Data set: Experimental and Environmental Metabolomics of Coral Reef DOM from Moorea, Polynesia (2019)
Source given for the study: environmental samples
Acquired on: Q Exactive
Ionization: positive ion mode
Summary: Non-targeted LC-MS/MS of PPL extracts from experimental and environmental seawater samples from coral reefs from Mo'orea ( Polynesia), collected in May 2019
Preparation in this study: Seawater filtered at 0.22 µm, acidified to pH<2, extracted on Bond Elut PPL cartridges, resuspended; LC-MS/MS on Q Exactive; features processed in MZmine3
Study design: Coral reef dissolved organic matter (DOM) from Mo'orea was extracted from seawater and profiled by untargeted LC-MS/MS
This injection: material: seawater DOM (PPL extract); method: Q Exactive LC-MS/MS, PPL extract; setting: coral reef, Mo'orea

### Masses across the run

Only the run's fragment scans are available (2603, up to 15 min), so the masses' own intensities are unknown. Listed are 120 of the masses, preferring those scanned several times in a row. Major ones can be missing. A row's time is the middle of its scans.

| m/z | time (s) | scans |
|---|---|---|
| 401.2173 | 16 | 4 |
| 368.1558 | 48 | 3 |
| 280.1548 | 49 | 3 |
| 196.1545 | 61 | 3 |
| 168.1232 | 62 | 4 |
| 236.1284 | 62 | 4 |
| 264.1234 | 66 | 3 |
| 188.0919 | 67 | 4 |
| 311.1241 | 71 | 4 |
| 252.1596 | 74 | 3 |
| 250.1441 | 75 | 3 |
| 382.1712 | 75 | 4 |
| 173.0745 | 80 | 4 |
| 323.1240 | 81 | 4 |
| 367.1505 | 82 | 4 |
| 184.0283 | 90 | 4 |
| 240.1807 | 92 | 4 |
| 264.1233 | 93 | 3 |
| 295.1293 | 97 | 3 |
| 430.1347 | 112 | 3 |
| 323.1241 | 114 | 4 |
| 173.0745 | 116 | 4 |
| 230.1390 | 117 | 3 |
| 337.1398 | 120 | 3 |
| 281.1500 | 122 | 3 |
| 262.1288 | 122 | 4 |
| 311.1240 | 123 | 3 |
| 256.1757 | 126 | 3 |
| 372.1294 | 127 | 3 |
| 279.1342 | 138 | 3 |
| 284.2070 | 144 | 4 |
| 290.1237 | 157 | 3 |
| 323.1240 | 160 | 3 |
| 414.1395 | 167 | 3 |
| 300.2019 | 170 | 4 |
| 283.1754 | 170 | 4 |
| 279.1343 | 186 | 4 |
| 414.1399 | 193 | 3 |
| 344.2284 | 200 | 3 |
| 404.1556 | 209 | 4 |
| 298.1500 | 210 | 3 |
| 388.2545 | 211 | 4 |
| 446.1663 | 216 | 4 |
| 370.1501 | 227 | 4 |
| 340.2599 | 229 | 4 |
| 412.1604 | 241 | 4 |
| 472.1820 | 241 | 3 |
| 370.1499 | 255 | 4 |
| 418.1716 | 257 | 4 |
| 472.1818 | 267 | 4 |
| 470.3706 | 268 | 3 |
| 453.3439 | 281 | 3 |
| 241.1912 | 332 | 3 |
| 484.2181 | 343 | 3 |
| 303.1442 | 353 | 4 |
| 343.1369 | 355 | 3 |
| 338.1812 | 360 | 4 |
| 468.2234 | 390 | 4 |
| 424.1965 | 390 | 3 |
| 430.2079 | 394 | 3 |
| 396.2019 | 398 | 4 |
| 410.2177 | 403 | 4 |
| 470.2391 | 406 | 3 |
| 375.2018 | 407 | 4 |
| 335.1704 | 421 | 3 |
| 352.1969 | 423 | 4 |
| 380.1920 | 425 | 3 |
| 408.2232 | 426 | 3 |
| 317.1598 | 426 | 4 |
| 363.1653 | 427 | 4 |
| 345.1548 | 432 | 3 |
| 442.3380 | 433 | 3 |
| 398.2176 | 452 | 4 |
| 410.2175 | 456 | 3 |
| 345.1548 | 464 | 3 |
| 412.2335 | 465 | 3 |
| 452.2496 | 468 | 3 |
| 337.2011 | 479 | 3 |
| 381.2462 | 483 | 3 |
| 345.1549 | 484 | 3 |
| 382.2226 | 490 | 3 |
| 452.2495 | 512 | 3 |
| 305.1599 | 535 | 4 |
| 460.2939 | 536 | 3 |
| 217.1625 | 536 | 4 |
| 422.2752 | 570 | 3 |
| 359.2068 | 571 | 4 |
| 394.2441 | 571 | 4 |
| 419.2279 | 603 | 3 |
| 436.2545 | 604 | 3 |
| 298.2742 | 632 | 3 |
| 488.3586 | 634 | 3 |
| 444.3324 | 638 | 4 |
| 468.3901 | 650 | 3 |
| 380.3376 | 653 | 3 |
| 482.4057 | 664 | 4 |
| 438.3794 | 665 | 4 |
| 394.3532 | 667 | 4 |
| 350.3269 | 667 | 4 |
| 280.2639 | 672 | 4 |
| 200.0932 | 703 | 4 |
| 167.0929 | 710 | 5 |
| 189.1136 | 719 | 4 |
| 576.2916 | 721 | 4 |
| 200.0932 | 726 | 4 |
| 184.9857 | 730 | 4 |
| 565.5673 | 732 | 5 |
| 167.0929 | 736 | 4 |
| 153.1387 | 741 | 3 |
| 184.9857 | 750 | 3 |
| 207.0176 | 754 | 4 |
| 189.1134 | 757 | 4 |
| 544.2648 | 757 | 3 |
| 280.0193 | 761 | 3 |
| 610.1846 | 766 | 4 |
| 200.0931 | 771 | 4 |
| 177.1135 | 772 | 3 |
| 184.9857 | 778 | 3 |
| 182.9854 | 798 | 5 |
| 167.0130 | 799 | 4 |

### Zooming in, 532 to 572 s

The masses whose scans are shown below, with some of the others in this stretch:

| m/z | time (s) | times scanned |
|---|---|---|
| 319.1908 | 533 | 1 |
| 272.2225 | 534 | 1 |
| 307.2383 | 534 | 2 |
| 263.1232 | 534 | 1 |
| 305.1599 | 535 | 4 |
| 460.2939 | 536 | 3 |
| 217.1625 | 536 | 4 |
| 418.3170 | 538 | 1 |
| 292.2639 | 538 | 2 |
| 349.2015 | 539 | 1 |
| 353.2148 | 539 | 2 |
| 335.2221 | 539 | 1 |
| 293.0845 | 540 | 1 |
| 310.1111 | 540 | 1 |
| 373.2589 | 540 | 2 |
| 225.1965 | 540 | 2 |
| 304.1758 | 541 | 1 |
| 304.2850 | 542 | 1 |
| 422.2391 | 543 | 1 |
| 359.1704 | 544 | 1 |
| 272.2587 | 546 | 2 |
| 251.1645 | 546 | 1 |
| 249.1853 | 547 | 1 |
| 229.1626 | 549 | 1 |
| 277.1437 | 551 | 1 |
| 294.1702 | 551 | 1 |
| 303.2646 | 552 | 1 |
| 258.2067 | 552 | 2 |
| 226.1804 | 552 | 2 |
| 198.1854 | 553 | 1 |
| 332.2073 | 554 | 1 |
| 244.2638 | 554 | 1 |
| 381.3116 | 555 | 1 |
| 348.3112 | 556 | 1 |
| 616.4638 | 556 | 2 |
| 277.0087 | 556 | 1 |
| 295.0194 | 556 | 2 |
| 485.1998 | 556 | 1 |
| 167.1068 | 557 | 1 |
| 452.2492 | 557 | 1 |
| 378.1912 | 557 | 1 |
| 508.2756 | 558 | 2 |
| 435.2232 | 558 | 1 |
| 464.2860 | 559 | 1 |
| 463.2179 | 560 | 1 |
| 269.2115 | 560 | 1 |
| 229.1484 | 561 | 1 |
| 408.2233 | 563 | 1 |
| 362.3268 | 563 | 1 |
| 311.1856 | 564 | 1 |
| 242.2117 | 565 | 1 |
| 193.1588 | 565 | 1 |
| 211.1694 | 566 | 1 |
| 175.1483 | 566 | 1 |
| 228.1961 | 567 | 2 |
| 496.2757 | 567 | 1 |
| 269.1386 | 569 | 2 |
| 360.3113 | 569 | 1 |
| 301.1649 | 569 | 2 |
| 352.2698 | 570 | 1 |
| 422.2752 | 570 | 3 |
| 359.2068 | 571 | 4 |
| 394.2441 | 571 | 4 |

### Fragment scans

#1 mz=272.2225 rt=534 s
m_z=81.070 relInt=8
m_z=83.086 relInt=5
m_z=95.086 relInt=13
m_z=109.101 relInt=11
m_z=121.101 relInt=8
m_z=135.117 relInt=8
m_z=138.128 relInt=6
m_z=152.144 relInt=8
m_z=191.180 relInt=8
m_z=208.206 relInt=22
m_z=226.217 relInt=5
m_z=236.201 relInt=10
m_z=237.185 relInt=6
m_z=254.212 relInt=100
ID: Ion C15H30NO3+, likely [M+H]+ of C15H29NO3; structure open.
Possible structures for C15H29NO3 [M+H]+ (probability): 15-amino-15-oxopentadecanoic acid, NC(=O)CCCCCCCCCCCCCC(=O)O (in silico): 16%; other: 84%
Peaks: 81.070 C6H9+; 83.086 C6H11+; 95.086 C7H11+; 109.101 C8H13+; 121.101 C9H13+; 135.117 C10H15+; 138.128 C9H16N+; 152.144 C10H18N+; 191.180 C14H23+; 208.206 C14H26N+ loss of CH2O2 + H2O; 226.217 C14H28NO+ loss of CH2O2; 236.201 C15H26NO+ loss of 2 H2O; 237.185 C15H25O2+ loss of H2O + NH3; 254.212 C15H28NO2+ loss of H2O

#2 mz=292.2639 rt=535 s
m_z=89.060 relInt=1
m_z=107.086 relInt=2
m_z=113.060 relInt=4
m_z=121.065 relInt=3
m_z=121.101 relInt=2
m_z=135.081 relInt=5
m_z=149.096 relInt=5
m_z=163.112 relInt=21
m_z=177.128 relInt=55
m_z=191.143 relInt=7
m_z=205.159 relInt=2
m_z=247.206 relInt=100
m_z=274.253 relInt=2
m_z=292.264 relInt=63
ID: Composition C19H34NO+; not identified further. Class: Benzene and substituted derivatives.
Peaks: 135.081 C9H11O+; 149.096 C10H13O+; 163.112 C11H15O+; 177.128 C12H17O+; 191.143 C13H19O+; 247.206 C17H27O+ loss of C2H7N; 292.264 precursor

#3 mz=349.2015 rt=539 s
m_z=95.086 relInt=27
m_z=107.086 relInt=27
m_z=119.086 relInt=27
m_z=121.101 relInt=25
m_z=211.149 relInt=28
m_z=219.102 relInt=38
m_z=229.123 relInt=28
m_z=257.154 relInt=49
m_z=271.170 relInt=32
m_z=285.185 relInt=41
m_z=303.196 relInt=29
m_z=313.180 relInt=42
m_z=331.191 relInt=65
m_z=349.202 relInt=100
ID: Ion C20H29O5+, likely [M+H]+ of C20H28O5; structure open.
Peaks: 95.086 C7H11+; 107.086 C8H11+; 119.086 C9H11+; 121.101 C9H13+; 211.149 C16H19+; 219.102 C13H15O3+; 229.123 C15H17O2+; 257.154 C17H21O2+ loss of C3H8O3; 271.170 C18H23O2+ loss of C2H6O3; 285.185 C19H25O2+ loss of CH2O2 + H2O; 303.196 C19H27O3+ loss of CH2O2; 313.180 C20H25O3+ loss of 2 H2O; 331.191 C20H27O4+ loss of H2O; 349.202 precursor

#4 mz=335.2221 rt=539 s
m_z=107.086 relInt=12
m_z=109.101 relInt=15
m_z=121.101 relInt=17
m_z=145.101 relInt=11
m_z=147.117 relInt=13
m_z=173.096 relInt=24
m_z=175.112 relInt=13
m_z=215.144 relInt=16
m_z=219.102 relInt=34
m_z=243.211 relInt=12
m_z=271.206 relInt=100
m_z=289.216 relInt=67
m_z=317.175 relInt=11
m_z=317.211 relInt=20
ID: Ion C20H31O4+, likely [M+H]+ of C20H30O4; structure open.
Peaks: 107.086 C8H11+; 109.101 C8H13+; 121.101 C9H13+; 145.101 C11H13+; 147.117 C11H15+; 173.096 C12H13O+; 175.112 C12H15O+; 215.144 C15H19O+; 219.102 C13H15O3+; 243.211 C18H27+ loss of C2H4O4; 271.206 C19H27O+ loss of CH2O2 + H2O; 289.216 C19H29O2+ loss of CH2O2; 317.211 C20H29O3+ loss of H2O

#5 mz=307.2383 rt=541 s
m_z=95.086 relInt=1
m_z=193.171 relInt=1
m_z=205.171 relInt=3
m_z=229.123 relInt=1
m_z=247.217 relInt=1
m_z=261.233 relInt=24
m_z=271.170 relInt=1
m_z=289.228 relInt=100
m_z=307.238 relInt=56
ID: Composition C18H31N2O2+; not identified further.
Peaks: 261.233 C17H29N2+ loss of CH2O2; 289.228 C18H29N2O+ loss of H2O; 307.238 precursor

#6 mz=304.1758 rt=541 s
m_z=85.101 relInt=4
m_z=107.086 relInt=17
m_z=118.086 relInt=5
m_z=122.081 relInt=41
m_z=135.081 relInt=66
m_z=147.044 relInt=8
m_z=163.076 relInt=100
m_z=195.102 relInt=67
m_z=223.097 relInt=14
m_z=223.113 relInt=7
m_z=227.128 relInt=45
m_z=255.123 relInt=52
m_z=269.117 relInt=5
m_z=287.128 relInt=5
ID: Composition C14H26NO6+; not identified further.
Peaks: 85.101 C6H13+; 107.086 C8H11+; 135.081 C9H11O+; 147.044 C9H7O2+; 163.076 C10H11O2+; 195.102 C11H15O3+; 223.097 C12H15O4+; 227.128 C12H19O4+ loss of C2H7NO2; 255.123 C13H19O5+

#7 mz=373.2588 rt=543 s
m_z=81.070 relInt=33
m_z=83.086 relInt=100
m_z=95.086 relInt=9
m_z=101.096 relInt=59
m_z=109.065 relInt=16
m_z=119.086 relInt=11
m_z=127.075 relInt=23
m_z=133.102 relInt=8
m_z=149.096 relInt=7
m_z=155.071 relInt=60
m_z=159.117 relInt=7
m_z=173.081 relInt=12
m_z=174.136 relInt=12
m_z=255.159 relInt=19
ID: Tentatively bis(6-hydroxyhexyl) cyclohexane-1,2-dicarboxylate, O=C(OCCCCCCO)C1CCCCC1C(=O)OCCCCCCO or a related isomer (C20H36O6, [M+H]+).
Possible structures for C20H36O6 [M+H]+ (probability): bis(6-hydroxyhexyl) cyclohexane-1,2-dicarboxylate, O=C(OCCCCCCO)C1CCCCC1C(=O)OCCCCCCO: 43%; other: 57%
Peaks: 81.070 C6H9+; 83.086 C6H11+; 95.086 C7H11+; 101.096 C6H13O+; 109.065 C7H9O+; 119.086 C9H11+; 127.075 C7H11O2+; 133.102 C10H13+; 149.096 C10H13O+; 155.071 C8H11O3+; 159.117 C12H15+; 173.081 C8H13O4+; 255.159 C14H23O4+

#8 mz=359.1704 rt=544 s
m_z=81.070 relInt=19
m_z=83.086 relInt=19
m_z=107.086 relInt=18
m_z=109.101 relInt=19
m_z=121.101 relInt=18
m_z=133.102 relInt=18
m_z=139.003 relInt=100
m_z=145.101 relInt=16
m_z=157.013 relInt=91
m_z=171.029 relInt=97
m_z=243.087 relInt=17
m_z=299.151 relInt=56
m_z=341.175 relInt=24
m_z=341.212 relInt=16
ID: Ion C17H27O8+, likely [M+H]+ of C17H26O8; structure open.
Peaks: 81.070 C6H9+; 83.086 C6H11+; 107.086 C8H11+; 109.101 C8H13+; 121.101 C9H13+; 133.102 C10H13+; 145.101 C11H13+; 157.013 C6H5O5+; 171.029 C7H7O5+; 243.087 C11H15O6+

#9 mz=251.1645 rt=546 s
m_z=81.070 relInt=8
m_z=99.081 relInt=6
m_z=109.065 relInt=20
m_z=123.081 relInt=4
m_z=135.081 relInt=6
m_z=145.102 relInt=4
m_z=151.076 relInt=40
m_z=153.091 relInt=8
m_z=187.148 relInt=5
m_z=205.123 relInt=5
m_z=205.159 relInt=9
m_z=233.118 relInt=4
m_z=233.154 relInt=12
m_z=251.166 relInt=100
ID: Composition C15H23O3+; not identified further.
Peaks: 81.070 C6H9+; 99.081 C6H11O+; 109.065 C7H9O+; 123.081 C8H11O+; 135.081 C9H11O+; 145.102 C11H13+; 151.076 C9H11O2+; 153.091 C9H13O2+ loss of C6H10O; 187.148 C14H19+ loss of CH2O2 + H2O; 205.123 C13H17O2+ loss of C2H6O; 205.159 C14H21O+ loss of CH2O2; 233.154 C15H21O2+ loss of H2O; 251.166 precursor

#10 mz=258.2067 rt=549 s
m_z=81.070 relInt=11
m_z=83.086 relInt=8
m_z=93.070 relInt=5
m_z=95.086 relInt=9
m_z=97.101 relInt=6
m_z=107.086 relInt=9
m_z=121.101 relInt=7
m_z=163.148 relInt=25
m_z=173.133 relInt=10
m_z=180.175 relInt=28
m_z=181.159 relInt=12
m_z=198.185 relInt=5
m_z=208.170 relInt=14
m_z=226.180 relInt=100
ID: Composition C14H28NO3+; not identified further. Class: Fatty Acyls.
Peaks: 81.070 C6H9+; 83.086 C6H11+; 93.070 C7H9+; 95.086 C7H11+; 97.101 C7H13+; 107.086 C8H11+; 121.101 C9H13+; 163.148 C12H19+; 173.133 C13H17+; 180.175 C12H22N+ loss of C2H6O3; 181.159 C12H21O+ loss of C2H7NO2; 198.185 C12H24NO+ loss of C2H4O2; 208.170 C13H22NO+; 226.180 C13H24NO2+ loss of CH4O

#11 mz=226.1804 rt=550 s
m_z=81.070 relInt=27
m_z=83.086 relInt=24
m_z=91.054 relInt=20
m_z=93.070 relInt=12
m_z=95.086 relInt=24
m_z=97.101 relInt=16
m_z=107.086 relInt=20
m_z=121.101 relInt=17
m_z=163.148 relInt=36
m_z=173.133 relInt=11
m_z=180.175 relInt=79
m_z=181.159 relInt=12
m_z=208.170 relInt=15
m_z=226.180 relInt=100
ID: Level 3: related to the [M+H-H2O]+ ion of Brassylic acid, O=C(O)CCCCCCCCCCCC(=O)O, with +HN -O (-0.9840 Da). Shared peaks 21, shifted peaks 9. Ion formula C13H24NO2+. Reads as O replaced by NH (such as acid to amide). The formula is firmer than the structure.
Peaks: 81.070 C6H9+; 83.086 C6H11+; 91.054 C7H7+; 93.070 C7H9+; 95.086 C7H11+; 97.101 C7H13+; 107.086 C8H11+; 121.101 C9H13+; 163.148 C12H19+ loss of CH5NO2; 173.133 C13H17+ loss of 2 H2O + NH3; 180.175 C12H22N+ loss of CH2O2; 181.159 C12H21O+ loss of CH3NO; 208.170 C13H22NO+ loss of H2O; 226.180 precursor

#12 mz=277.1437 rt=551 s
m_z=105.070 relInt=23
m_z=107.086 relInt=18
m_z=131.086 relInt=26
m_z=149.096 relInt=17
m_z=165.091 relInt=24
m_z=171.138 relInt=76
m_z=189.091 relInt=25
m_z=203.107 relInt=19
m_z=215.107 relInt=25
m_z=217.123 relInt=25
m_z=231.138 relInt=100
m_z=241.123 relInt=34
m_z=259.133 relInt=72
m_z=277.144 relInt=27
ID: Composition C16H21O4+; not identified further.
Peaks: 105.070 C8H9+; 107.086 C8H11+; 131.086 C10H11+; 149.096 C10H13O+; 165.091 C10H13O2+; 189.091 C12H13O2+ loss of C4H8O2; 203.107 C13H15O2+ loss of C3H6O2; 215.107 C14H15O2+ loss of C2H6O2; 217.123 C14H17O2+ loss of C2H4O2; 231.138 C15H19O2+ loss of CH2O2; 241.123 C16H17O2+ loss of 2 H2O; 259.133 C16H19O3+ loss of H2O; 277.144 precursor

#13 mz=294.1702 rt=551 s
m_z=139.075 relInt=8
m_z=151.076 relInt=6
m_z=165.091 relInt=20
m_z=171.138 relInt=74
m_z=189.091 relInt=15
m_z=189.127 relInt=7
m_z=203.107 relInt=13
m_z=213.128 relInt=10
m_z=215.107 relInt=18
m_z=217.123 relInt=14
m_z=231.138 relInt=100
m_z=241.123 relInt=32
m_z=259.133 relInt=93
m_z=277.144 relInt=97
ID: Ion C16H24NO4+, likely [M+NH4]+ of C16H20O4; structure open.
Possible structures for C16H20O4 [M+NH4]+ (probability): CC1=C(C)C(=O)C(CCC2(C)CCC(=O)O2)=C(C)C1=O: 24%; CC(=CCC1=C(C)C(=O)C(C)=C(C)C1=O)CCC(=O)O: 16%; other: 60%
Peaks: 139.075 C8H11O2+; 151.076 C9H11O2+; 165.091 C10H13O2+; 171.138 C10H19O2+; 189.091 C12H13O2+; 189.127 C13H17O+; 203.107 C13H15O2+ loss of C3H9NO2; 213.128 C15H17O+; 215.107 C14H15O2+; 217.123 C14H17O2+ loss of C2H7NO2; 231.138 C15H19O2+ loss of CH5NO2; 241.123 C16H17O2+ loss of 2 H2O + NH3; 259.133 C16H19O3+ loss of H2O + NH3; 277.144 C16H21O4+ loss of NH3

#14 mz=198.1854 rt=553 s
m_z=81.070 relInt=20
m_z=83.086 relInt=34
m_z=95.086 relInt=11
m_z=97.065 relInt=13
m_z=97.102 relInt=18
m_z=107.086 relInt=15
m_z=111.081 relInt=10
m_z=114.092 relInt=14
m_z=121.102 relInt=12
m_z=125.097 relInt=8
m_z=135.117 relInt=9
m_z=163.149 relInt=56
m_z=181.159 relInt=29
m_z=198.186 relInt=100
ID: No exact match. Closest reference: 3-hydroxylauric acid, CCCCCCCCCC(O)CC(=O)O ([M+H-H2O]+ 199.1693), shifted by -0.9840 (+HN -O). (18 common, 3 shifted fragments) Ion formula C12H24NO+. Most simply O replaced by NH (such as acid to amide), position undetermined. Treat the relationship as a lead only.
Peaks: 81.070 C6H9+; 83.086 C6H11+; 95.086 C7H11+; 97.065 C6H9O+; 97.102 C7H13+; 107.086 C8H11+; 111.081 C7H11O+ loss of C5H13N; 114.092 C6H12NO+ loss of C6H12; 121.102 C9H13+; 125.097 C8H13O+ loss of C4H11N; 135.117 C10H15+; 163.149 C12H19+ loss of H2O + NH3; 181.159 C12H21O+ loss of NH3; 198.186 precursor

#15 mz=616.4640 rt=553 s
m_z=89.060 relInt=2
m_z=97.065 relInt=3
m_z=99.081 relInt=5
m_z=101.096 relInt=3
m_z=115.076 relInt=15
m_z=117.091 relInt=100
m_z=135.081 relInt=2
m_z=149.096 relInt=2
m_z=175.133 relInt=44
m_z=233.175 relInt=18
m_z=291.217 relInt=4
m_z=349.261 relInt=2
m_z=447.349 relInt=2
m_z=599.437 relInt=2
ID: PPG (10), CC(O)COC(C)COC(C)COC(C)COC(C)COC(C)COC(C)COC(C)COC(C)COC(C)CO or a close isomer (C30H62O11, [M+NH4]+). Class: Organooxygen compounds.
Possible structures for C30H62O11 [M+NH4]+ (probability): PPG (10), CC(O)COC(C)COC(C)COC(C)COC(C)COC(C)COC(C)COC(C)COC(C)COC(C)CO: 48%; CC(O)COC(C)COC(C)COC(C)COC(C)COCC(C)OCC(C)OCC(C)OCC(C)OCC(C)O: 10%; other: 42%
Peaks: 99.081 C6H11O+; 115.076 C6H11O2+; 117.091 C6H13O2+; 175.133 C9H19O3+; 233.175 C12H25O4+

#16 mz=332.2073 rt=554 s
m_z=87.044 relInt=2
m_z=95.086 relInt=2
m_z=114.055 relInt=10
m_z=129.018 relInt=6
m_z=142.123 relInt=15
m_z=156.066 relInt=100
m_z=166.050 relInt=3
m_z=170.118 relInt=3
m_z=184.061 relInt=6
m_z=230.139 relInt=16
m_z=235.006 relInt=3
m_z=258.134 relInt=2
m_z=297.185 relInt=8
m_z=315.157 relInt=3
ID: Ion C16H30NO6+, likely [M+H]+ of C16H29NO6; structure open.
Peaks: 114.055 C5H8NO2+; 129.018 C5H5O4+; 142.123 C8H16NO+; 156.066 C7H10NO3+; 230.139 C11H20NO4+

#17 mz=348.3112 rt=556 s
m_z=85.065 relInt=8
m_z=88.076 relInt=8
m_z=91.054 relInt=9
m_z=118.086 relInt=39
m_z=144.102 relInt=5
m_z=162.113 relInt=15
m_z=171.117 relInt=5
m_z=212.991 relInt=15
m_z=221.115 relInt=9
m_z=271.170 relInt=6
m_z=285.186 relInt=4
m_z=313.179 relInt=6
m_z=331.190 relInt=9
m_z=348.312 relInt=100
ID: Ion C19H42NO4+, likely [M+H]+ of C19H41NO4; structure open.
Possible structures for C19H41NO4 [M+H]+ (probability): 1-[bis(2-hydroxyethyl)amino]-3-dodecoxypropan-2-ol, CCCCCCCCCCCCOCC(O)CN(CCO)CCO: 27%; other: 73%
Peaks: 85.065 C5H9O+; 88.076 C4H10NO+; 91.054 C7H7+; 118.086 C5H12NO2+; 144.102 C7H14NO2+; 162.113 C7H16NO3+; 348.312 precursor

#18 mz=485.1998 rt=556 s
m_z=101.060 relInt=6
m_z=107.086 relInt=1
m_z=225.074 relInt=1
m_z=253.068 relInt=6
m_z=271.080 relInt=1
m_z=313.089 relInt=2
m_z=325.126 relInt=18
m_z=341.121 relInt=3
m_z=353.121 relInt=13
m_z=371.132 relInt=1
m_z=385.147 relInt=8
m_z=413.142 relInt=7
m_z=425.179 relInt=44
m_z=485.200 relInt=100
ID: Ion C21H34NaO11+, likely [M+Na]+ of C21H34O11; structure open. Class: Carboxylic acids and derivatives.
Peaks: 101.060 C5H9O2+; 253.068 C10H14NaO6+; 313.089 C12H18NaO8+; 325.126 C14H22NaO7+; 341.121 C14H22NaO8+; 353.121 C15H22NaO8+; 385.147 C16H26NaO9+; 413.142 C17H26NaO10+ loss of C4H8O; 425.179 C19H30NaO9+ loss of C2H4O2; 485.200 precursor

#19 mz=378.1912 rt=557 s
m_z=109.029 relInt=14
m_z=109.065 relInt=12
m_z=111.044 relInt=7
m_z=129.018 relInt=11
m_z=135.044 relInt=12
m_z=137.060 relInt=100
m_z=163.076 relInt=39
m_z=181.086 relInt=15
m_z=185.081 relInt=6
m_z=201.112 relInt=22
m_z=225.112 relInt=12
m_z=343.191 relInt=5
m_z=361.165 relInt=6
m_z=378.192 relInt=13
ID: Composition C20H28NO6+; not identified further. Class: Organooxygen compounds.
Peaks: 109.029 C6H5O2+; 109.065 C7H9O+; 111.044 C6H7O2+; 129.018 C5H5O4+; 135.044 C8H7O2+; 137.060 C8H9O2+; 163.076 C10H11O2+; 181.086 C10H13O3+; 185.081 C9H13O4+; 201.112 C10H17O4+; 225.112 C12H17O4+; 361.165 C20H25O6+ loss of NH3; 378.192 precursor

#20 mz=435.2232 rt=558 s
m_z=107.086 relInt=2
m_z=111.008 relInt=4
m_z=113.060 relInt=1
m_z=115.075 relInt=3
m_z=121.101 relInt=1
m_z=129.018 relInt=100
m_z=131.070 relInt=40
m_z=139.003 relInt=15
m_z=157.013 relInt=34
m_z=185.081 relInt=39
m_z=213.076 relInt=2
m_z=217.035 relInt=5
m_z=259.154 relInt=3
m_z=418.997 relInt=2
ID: Ion C20H35O10+, likely [M+H]+ of C20H34O10; structure open.
Peaks: 111.008 C5H3O3+; 129.018 C5H5O4+; 131.070 C6H11O3+; 157.013 C6H5O5+; 185.081 C9H13O4+; 217.035 C8H9O7+

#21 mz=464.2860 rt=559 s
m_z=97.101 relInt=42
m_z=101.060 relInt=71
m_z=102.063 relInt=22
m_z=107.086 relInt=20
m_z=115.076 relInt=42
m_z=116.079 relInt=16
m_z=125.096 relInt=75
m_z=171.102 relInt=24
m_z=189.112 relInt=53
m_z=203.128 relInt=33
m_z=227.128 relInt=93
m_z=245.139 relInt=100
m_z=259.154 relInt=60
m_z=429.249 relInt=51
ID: Ion C22H42NO9+, likely [M+NH4]+ of C22H38O9; structure open.
Possible structures for C22H38O9 [M+NH4]+ (probability): COC(=O)CCCCCCCC(=O)OCC(O)COC(=O)CCCCCCCC(=O)O (in silico): 5%; COC(=O)CCCCCCCC(=O)OC(CO)COC(=O)CCCCCCCC(=O)O (in silico): 4%; COC(=O)CCCCCCCC(=O)OCC(CO)OC(=O)CCCCCCCC(=O)O (in silico): 4%; other: 87%
Peaks: 97.101 C7H13+; 101.060 C5H9O2+; 107.086 C8H11+; 115.076 C6H11O2+; 125.096 C8H13O+; 171.102 C9H15O3+; 189.112 C9H17O4+; 203.128 C10H19O4+; 227.128 C12H19O4+; 245.139 C12H21O5+; 259.154 C13H23O5+; 429.249 C22H37O8+ loss of H2O + NH3

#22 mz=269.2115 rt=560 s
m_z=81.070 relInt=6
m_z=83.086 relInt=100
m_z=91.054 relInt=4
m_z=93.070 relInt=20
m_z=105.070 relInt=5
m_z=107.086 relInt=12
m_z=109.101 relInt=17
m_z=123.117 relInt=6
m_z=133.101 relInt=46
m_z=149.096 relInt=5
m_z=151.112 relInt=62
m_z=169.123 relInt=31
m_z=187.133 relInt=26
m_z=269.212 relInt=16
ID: Composition C16H29O3+; not identified further.
Peaks: 81.070 C6H9+; 83.086 C6H11+; 91.054 C7H7+; 93.070 C7H9+; 105.070 C8H9+; 107.086 C8H11+; 109.101 C8H13+; 123.117 C9H15+; 133.101 C10H13+; 151.112 C10H15O+; 169.123 C10H17O2+; 187.133 C10H19O3+ loss of C6H10; 269.212 precursor

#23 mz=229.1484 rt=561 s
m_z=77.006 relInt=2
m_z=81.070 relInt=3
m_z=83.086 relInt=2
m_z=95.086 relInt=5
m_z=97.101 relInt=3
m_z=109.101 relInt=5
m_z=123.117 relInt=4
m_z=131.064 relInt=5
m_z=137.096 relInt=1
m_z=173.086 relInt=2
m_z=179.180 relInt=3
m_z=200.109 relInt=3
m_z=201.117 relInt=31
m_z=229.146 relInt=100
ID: Neutral losses: C2H4 to 201.117. Fragments with one fitting formula: 123.117 C9H15+, 109.101 C8H13+, 97.101 C7H13+, 95.086 C7H11+, 83.086 C6H11+, 81.070 C6H9+. Ranked ion formulas (unconfirmed): C10H21N4S+ 0.46. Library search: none.

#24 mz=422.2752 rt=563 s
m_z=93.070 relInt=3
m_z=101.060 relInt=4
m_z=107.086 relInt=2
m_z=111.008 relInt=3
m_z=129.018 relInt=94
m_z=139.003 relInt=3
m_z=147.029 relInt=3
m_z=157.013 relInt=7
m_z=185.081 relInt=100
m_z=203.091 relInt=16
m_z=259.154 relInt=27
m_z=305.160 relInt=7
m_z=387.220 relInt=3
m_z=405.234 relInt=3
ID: Ion C20H40NO8+, likely [M+NH4]+ of C20H36O8; structure open.
Peaks: 129.018 C5H5O4+; 157.013 C6H5O5+; 185.081 C9H13O4+; 203.091 C9H15O5+; 259.154 C13H23O5+; 305.160 C14H25O7+

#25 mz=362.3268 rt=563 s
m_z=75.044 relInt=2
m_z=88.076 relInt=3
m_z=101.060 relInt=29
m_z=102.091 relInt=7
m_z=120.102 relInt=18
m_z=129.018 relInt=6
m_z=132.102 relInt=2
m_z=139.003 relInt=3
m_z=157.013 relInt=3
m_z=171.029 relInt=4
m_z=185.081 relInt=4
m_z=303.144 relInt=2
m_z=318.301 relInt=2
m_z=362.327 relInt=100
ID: Ion C20H44NO4+, likely [M]+ of C20H44NO4; structure open.
Possible structures for C20H44NO4 [M]+ (probability): CCCCCCCCCCCCOCC(O)C[N+](C)(CCO)CCO: 17%; other: 83%
Peaks: 75.044 C3H7O2+; 88.076 C4H10NO+; 101.060 C5H9O2+; 102.091 C5H12NO+; 120.102 C5H14NO2+; 132.102 C6H14NO2+; 318.301 C18H40NO3+ loss of C2H4O; 362.327 precursor

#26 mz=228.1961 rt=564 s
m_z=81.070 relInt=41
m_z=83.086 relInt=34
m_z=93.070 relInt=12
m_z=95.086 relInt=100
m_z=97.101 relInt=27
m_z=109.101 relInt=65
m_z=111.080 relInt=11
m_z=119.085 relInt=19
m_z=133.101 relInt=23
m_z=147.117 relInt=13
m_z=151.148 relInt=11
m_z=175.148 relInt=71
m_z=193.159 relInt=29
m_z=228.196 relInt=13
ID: Composition C13H26NO2+; not identified further. Class: Fatty Acyls.
Peaks: 81.070 C6H9+; 83.086 C6H11+; 93.070 C7H9+; 95.086 C7H11+; 97.101 C7H13+; 109.101 C8H13+; 111.080 C7H11O+; 119.085 C9H11+; 133.101 C10H13+; 147.117 C11H15+; 151.148 C11H19+ loss of C2H7NO2; 175.148 C13H19+ loss of 2 H2O + NH3; 193.159 C13H21O+ loss of H2O + NH3; 228.196 precursor

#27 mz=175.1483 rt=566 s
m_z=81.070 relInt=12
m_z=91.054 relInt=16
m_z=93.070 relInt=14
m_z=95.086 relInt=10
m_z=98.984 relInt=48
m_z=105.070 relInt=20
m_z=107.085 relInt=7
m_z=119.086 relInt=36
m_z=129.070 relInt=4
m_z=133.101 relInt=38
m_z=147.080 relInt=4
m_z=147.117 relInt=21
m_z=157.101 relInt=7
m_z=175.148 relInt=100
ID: Composition C13H19+; not identified further.
Possible structures for C13H20O [M+H-H2O]+ (probability): Ionone, CC(=O)C=CC1C(C)=CCCC1(C)C: 10%; 2,4,7-Tridecatrienal, CCCCCC=CCC=CC=CC=O: 6%; CCC=CC=CC=CC=CC(O)CC (in silico): 4%; 6-prop-1-en-2-yl-2,3,4,4a,5,6,7,8-octahydronaphthalen-2-ol, C=C(C)C1CCC2=CC(O)CCC2C1: 4%; C=CC=CCC(O)C=CC=CCCC (in silico): 3%; other: 73%
Peaks: 81.070 C6H9+ loss of C7H10; 91.054 C7H7+ loss of C6H12; 93.070 C7H9+ loss of C6H10; 95.086 C7H11+ loss of C6H8; 105.070 C8H9+ loss of C5H10; 107.085 C8H11+ loss of C5H8; 119.086 C9H11+ loss of C4H8; 133.101 C10H13+ loss of C3H6; 147.117 C11H15+ loss of C2H4; 175.148 precursor

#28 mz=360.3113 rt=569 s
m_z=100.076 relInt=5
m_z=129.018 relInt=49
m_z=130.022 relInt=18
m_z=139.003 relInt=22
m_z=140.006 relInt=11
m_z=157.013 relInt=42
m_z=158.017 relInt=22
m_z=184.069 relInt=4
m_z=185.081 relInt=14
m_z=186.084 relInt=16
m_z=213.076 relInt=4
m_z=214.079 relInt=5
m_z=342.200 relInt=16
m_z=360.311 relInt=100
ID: Ion formula probably C20H42NO4+.

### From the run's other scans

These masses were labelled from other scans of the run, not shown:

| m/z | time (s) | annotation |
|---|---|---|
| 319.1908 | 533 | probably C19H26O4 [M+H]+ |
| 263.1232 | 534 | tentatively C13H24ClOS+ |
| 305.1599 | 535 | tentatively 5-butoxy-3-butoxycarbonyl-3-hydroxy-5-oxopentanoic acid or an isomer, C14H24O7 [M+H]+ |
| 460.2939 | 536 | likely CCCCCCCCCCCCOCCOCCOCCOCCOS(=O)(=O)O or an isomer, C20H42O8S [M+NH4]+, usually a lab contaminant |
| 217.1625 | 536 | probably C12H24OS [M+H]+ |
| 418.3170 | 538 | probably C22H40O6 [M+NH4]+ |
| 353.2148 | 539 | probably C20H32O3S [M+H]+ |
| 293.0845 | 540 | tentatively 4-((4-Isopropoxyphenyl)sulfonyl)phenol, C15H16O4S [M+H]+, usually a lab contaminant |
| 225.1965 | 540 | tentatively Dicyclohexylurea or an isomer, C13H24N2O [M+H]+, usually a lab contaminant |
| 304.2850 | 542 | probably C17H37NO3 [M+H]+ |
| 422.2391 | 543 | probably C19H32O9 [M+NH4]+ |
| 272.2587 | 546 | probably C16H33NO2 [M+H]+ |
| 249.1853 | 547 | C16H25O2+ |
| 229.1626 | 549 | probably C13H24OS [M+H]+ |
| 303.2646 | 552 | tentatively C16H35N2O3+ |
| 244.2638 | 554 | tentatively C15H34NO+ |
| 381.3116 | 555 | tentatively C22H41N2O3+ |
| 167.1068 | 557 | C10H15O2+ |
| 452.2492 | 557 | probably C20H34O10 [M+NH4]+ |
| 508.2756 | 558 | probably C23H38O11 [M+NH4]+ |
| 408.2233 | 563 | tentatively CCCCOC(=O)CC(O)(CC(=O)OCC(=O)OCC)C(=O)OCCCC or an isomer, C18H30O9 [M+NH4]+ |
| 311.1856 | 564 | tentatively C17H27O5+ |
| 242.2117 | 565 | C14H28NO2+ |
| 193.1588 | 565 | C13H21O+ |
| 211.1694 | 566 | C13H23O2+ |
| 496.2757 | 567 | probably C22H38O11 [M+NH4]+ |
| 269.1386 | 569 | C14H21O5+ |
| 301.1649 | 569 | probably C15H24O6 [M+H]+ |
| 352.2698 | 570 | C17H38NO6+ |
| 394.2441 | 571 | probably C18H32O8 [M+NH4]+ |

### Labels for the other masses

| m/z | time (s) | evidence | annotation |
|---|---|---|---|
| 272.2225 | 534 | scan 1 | probably C15H29NO3 [M+H]+ |
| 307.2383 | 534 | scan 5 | C18H31N2O2+ |
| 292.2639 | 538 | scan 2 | C19H34NO+ |
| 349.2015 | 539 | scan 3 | probably C20H28O5 [M+H]+ |
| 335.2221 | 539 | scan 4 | probably C20H30O4 [M+H]+ |
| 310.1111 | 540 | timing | probably [M+NH4]+ of the molecule that gives 293.0845 (tentatively 4-((4-Isopropoxyphenyl)sulfonyl)phenol), usually a lab contaminant |
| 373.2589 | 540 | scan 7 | tentatively bis(6-hydroxyhexyl) cyclohexane-1,2-dicarboxylate or an isomer, C20H36O6 [M+H]+ |
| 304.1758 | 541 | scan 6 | C14H26NO6+ |
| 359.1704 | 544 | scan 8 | probably C17H26O8 [M+H]+ |
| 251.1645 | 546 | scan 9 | C15H23O3+ |
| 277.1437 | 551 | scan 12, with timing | probably [M+H]+ of the molecule that gives 294.1702 (C16H20O4) |
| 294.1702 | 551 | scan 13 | probably C16H20O4 [M+NH4]+ |
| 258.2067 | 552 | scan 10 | C14H28NO3+ |
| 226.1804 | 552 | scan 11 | C13H24NO2+ |
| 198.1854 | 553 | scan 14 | C12H24NO+ |
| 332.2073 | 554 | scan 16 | probably C16H29NO6 [M+H]+ |
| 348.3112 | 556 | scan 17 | probably C19H41NO4 [M+H]+ |
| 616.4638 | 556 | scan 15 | PPG (10) or an isomer, C30H62O11 [M+NH4]+, usually a lab contaminant |
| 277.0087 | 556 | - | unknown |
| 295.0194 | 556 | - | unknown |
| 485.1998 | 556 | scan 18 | probably C21H34O11 [M+Na]+ |
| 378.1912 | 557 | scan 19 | C20H28NO6+ |
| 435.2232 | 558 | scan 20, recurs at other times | probably C20H34O10 [M+H]+ (perhaps background, or a peak's tail) |
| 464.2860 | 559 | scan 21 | probably C22H38O9 [M+NH4]+ |
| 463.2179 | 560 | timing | probably [M+H]+ of the molecule that gives 485.1998 (C21H34O11) |
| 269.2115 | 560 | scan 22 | C16H29O3+ |
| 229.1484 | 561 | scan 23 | unknown |
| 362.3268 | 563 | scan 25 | probably C20H44NO4 [M]+ |
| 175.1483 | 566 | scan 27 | C13H19+ |
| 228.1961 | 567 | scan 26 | C13H26NO2+ |
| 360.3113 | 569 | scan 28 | tentatively C20H42NO4+ |
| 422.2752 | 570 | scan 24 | probably C20H36O8 [M+NH4]+ |
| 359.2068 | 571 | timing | probably [M+H-H2O]+ of the molecule that gives 394.2441 (C18H32O8) |

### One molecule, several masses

- At 540 s, 2 masses probably come from one molecule, tentatively 4-((4-Isopropoxyphenyl)sulfonyl)phenol (C15H16O4S), usually a lab contaminant: 293.0845 [M+H]+ and 310.1111 [M+NH4]+.
- At 551 s, 2 masses probably come from one molecule, C16H20O4: 294.1702 [M+NH4]+ and 277.1437 [M+H]+.
- At 556 s, 2 masses probably come from one molecule, C21H34O11: 485.1998 [M+Na]+ and 463.2179 [M+H]+.
- At 571 s, 2 masses probably come from one molecule, C18H32O8: 394.2441 [M+NH4]+ and 359.2068 [M+H-H2O]+.